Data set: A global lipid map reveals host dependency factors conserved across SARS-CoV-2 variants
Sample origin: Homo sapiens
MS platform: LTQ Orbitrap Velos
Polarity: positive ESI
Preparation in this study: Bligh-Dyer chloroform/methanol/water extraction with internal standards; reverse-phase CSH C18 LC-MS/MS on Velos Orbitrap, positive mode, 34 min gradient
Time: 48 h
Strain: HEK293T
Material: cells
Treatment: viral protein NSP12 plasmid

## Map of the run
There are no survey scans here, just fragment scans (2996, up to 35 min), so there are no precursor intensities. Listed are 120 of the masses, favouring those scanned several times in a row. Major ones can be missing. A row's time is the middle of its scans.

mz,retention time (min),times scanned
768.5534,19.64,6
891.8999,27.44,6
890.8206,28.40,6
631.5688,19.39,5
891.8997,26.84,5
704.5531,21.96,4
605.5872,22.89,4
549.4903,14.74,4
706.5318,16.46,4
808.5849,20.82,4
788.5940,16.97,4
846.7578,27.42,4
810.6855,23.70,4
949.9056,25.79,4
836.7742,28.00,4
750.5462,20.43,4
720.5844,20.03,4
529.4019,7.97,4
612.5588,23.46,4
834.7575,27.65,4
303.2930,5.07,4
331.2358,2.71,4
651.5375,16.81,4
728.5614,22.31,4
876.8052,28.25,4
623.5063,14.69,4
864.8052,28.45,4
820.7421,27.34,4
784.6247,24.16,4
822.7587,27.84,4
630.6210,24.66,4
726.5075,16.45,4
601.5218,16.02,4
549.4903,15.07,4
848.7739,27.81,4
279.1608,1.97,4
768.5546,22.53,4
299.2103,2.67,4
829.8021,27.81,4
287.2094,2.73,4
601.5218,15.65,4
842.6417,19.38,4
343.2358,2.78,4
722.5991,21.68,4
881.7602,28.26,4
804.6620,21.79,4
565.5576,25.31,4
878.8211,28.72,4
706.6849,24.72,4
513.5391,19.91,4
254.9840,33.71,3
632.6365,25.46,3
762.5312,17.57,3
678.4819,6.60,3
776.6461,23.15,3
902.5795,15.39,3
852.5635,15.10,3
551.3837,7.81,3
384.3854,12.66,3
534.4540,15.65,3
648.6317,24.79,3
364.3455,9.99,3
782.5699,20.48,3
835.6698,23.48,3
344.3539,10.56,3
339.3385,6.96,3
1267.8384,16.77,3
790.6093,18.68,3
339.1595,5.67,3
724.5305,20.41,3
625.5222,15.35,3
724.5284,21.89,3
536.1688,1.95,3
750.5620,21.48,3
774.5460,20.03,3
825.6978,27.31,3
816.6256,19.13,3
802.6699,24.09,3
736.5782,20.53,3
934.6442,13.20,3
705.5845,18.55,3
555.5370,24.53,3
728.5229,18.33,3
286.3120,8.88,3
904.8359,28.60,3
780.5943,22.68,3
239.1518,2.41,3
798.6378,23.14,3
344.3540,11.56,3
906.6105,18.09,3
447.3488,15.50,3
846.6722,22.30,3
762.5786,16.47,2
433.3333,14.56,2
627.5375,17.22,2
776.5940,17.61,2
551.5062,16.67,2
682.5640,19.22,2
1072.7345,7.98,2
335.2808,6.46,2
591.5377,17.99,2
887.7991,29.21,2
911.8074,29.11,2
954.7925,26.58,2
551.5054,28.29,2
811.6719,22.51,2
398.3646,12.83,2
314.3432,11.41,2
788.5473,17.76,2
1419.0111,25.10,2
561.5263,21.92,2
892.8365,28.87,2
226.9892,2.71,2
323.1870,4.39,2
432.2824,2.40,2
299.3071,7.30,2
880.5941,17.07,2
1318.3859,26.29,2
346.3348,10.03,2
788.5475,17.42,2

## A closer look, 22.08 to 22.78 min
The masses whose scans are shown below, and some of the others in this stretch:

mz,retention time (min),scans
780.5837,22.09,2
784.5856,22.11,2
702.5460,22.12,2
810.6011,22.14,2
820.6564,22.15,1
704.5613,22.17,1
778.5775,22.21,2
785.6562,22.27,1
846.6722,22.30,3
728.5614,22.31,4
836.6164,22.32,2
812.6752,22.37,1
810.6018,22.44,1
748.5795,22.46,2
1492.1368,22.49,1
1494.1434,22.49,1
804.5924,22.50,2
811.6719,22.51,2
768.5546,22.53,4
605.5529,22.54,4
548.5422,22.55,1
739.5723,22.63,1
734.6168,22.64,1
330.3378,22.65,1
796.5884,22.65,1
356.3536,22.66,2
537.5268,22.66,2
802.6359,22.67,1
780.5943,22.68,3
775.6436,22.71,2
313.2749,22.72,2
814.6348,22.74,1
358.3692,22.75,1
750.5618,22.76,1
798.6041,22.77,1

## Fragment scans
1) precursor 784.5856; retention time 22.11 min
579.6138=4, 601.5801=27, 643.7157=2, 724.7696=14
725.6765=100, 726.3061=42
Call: Ion formula probably C42H84NNaO8P+. This scan alone may not settle the call. Much of the strong signal is not assigned to this ion.

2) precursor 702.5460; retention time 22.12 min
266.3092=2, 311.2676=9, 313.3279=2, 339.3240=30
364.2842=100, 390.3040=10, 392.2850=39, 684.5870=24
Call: Composition C39H77NO7P+; not identified further. This scan alone may not settle the call.

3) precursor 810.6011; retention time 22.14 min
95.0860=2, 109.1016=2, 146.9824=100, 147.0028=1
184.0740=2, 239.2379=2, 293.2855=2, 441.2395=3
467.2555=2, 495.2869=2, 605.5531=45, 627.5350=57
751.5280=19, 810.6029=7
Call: Composition C44H86NNaO8P+; not identified further. This scan alone may not settle the call. Confidence 0.92.
Annotated peaks: 146.9824 C2H5NaO4P+ | 605.5531 C39H73O4+ | 627.5350 C39H72NaO4+ (C5H14NO4P lost) | 751.5280 C41H77NaO8P+ (C3H9N lost) | 810.6029 C44H86NNaO8P+ precursor

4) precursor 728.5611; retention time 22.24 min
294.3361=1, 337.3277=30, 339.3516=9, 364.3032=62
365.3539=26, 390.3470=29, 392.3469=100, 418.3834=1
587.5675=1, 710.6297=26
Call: Ion formula probably C41H79NO7P+. This scan alone may not settle the call.

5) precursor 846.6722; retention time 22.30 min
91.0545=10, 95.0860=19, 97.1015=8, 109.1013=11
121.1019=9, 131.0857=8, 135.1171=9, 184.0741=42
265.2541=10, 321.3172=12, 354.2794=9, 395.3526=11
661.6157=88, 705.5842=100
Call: Fragments with one fitting formula: 135.1171 C10H15+, 131.0857 C10H11+, 121.1019 C9H13+, 109.1013 C8H13+, 97.1015 C7H13+, 95.0860 C7H11+, 91.0545 C7H7+. No confident formula. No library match.

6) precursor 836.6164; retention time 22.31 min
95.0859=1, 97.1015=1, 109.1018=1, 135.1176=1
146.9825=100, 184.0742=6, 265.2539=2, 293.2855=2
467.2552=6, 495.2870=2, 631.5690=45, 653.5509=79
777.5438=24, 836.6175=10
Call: C46H88NNaO8P+; most likely C46H88NO8P as [M+Na]+. No structure assigned. Confidence 0.82. Class: Glycerophospholipids. This scan alone may not settle the call.
Annotated peaks: 146.9825 C2H5NaO4P+ | 467.2552 C23H41NaO6P+ | 631.5690 C41H75O4+ | 777.5438 C43H79NaO8P+ (C3H9N lost) | 836.6175 C46H88NNaO8P+ precursor

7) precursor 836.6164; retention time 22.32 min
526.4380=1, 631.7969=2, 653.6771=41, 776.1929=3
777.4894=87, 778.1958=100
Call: Ion formula probably C46H88NNaO8P+. This scan alone may not settle the call. Much of the strong signal is not assigned to this ion.

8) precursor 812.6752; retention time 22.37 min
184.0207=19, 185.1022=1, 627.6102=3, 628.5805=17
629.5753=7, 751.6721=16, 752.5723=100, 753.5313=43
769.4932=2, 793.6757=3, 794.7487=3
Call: Ion formula probably C47H92N2O6P+. The selected precursor is its M+1 isotope peak.

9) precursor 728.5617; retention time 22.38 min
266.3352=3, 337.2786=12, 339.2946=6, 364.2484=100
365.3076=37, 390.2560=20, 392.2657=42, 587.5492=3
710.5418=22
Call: Ion formula probably C41H79NO7P+. This scan alone may not settle the call.

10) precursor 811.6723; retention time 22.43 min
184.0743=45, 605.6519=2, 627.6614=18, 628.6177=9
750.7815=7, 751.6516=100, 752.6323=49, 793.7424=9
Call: Probably SM 42:3;O2, C47H91N2O6P, as [M+H]+. Confidence 0.82.
Annotated peaks: 184.0743 C5H15NO4P+ | 751.6516 C45H88N2O4P+ (C2H4O2 lost)

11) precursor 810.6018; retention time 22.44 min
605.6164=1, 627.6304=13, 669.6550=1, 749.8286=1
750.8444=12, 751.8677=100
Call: Ion formula probably C44H86NNaO8P+. This scan alone may not settle the call. Much of the strong signal is not assigned to this ion.

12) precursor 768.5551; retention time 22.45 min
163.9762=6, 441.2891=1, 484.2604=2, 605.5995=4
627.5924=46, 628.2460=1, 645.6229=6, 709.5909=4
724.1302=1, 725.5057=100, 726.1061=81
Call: Ion formula probably C41H80NNaO8P+.

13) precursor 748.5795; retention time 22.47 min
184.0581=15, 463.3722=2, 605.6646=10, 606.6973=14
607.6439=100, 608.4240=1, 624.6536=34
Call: Ion formula probably C41H81NO8P+. The selected precursor is its M+2 isotope peak.

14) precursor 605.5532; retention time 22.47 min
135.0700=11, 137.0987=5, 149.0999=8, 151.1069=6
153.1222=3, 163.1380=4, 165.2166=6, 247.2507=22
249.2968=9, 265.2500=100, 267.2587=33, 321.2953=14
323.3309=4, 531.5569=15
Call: Ion formula probably C39H73O4+.

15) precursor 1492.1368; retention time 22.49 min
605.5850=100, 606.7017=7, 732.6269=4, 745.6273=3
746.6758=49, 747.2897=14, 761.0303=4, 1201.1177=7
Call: Composition C82H161N2O16P2+; not identified further. Another ion of the same compound would help confirm this. Much of the strong signal is not assigned to this ion.

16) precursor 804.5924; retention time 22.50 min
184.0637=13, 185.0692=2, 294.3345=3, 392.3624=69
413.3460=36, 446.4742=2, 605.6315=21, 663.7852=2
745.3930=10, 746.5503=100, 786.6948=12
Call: Ion formula probably C47H83NO7P+. This scan alone may not settle the call.

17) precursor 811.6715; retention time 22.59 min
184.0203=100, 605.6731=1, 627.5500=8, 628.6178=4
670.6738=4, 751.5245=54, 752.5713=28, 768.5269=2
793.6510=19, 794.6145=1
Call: Ion formula probably C47H92N2O6P+. This scan alone may not settle the call.

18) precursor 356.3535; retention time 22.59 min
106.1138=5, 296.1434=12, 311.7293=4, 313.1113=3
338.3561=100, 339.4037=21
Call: Ion formula probably C22H46NO2+. Much of the strong signal is not assigned to this ion.

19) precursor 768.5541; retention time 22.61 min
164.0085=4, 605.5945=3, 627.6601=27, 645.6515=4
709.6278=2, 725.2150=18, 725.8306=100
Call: Ion formula probably C41H80NNaO8P+. Much of the strong signal is not assigned to this ion.

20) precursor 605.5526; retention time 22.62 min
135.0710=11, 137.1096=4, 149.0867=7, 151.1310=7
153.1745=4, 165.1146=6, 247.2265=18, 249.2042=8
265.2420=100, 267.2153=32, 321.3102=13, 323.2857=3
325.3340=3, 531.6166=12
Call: Ion formula probably C39H73O4+. This scan alone may not settle the call. Much of the strong signal is not assigned to this ion.

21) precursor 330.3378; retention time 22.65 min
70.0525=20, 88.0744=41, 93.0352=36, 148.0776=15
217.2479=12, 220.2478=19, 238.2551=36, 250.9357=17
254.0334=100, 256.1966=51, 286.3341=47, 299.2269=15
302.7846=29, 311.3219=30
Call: Ion formula probably C20H44NO2+. This scan alone may not settle the call. Much of the strong signal is not assigned to this ion.

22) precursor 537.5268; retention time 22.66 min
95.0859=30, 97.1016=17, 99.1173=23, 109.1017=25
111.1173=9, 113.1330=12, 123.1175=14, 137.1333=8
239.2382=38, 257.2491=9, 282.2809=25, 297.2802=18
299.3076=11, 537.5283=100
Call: Ranked ion formulas (unconfirmed): C35H69O3+, score 0.64. The first would be C35H68O3 as [M+H]+. If C35H69O3+: fragments: 297.2802 C19H37O2+, 257.2491 C16H33O2+, 239.2382 C16H31O+, 137.1333 C10H17+, 123.1175 C9H15+, 113.1330 C8H17+, 111.1173 C8H15+, 109.1017 C8H13+, 99.1173 C7H15+, 97.1016 C7H13+, 95.0859 C7H11+. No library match.

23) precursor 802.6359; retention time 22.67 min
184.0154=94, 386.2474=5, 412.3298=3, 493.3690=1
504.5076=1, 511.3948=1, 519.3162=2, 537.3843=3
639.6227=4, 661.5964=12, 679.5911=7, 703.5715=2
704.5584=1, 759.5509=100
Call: Ion formula probably C45H89NO8P+. Confidence 0.87. Class: Glycerophospholipids. This scan alone may not settle the call.
Annotated peaks: 386.2474 C20H37NO4P+

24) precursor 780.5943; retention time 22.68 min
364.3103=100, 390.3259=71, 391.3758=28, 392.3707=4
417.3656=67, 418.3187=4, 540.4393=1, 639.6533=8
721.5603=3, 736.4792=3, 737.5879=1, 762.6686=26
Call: Ion formula probably C45H83NO7P+.

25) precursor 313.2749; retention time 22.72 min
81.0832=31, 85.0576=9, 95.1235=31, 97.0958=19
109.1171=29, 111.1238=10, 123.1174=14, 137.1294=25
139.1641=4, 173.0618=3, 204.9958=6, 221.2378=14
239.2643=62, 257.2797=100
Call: Composition C19H37O3+; not identified further. This scan alone may not settle the call. Much of the strong signal is not assigned to this ion.

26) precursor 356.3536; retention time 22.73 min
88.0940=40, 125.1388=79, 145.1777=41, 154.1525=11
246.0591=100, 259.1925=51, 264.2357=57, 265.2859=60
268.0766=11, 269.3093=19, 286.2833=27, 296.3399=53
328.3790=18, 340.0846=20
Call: Ion formula probably C22H46NO2+. Much of the strong signal is not assigned to this ion.

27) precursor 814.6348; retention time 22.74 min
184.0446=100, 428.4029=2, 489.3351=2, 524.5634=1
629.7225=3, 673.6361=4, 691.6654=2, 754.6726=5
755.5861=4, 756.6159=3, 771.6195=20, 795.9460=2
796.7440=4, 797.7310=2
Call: Ion formula probably C46H89NO8P+. Confidence 0.51.

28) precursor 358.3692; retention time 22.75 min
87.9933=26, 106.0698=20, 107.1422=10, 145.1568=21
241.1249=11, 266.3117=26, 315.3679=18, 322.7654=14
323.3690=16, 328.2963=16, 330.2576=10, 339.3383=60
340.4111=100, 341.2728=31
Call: Ion formula probably C22H48NO2+.

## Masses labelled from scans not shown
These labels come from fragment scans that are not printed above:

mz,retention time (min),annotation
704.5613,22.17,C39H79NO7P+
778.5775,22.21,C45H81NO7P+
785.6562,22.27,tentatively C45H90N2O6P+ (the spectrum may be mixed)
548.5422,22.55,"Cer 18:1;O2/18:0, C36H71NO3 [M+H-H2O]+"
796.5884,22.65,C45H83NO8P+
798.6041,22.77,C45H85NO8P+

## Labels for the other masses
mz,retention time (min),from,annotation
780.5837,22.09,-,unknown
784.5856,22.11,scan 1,tentatively C42H84NNaO8P+ (the spectrum may be mixed)
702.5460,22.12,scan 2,probably C39H77NO7P+
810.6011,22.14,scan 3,probably C44H86NNaO8P+
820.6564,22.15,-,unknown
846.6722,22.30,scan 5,unknown
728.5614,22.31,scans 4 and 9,tentatively C41H79NO7P+
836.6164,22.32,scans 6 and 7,probably C46H88NO8P [M+Na]+
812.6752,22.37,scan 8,perhaps an isotope peak of C47H92N2O6P+
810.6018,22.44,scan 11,tentatively C44H86NNaO8P+ (the spectrum may be mixed)
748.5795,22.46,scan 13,perhaps an isotope peak of C41H81NO8P+
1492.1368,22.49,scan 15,probably C82H161N2O16P2+ (the spectrum may be mixed)
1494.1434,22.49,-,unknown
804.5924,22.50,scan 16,tentatively C47H83NO7P+
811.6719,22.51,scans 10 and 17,"likely SM 42:3;O2, C47H91N2O6P [M+H]+"
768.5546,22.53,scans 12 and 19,tentatively C41H80NNaO8P+
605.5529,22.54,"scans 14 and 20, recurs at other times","tentatively C39H73O4+ (perhaps background, or a peak's tail)"
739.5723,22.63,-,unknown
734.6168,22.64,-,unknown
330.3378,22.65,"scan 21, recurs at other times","tentatively C20H44NO2+ (the spectrum may be mixed) (perhaps background, or a peak's tail)"
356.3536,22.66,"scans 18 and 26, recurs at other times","tentatively C22H46NO2+ (the spectrum may be mixed) (perhaps background, or a peak's tail)"
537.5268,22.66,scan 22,unknown
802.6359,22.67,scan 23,tentatively C45H89NO8P+
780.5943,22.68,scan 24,tentatively C45H83NO7P+
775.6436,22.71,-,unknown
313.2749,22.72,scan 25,probably C19H37O3+ (the spectrum may be mixed)
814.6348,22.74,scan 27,tentatively C46H89NO8P+
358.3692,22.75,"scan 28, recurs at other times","tentatively C22H48NO2+ (perhaps background, or a peak's tail)"
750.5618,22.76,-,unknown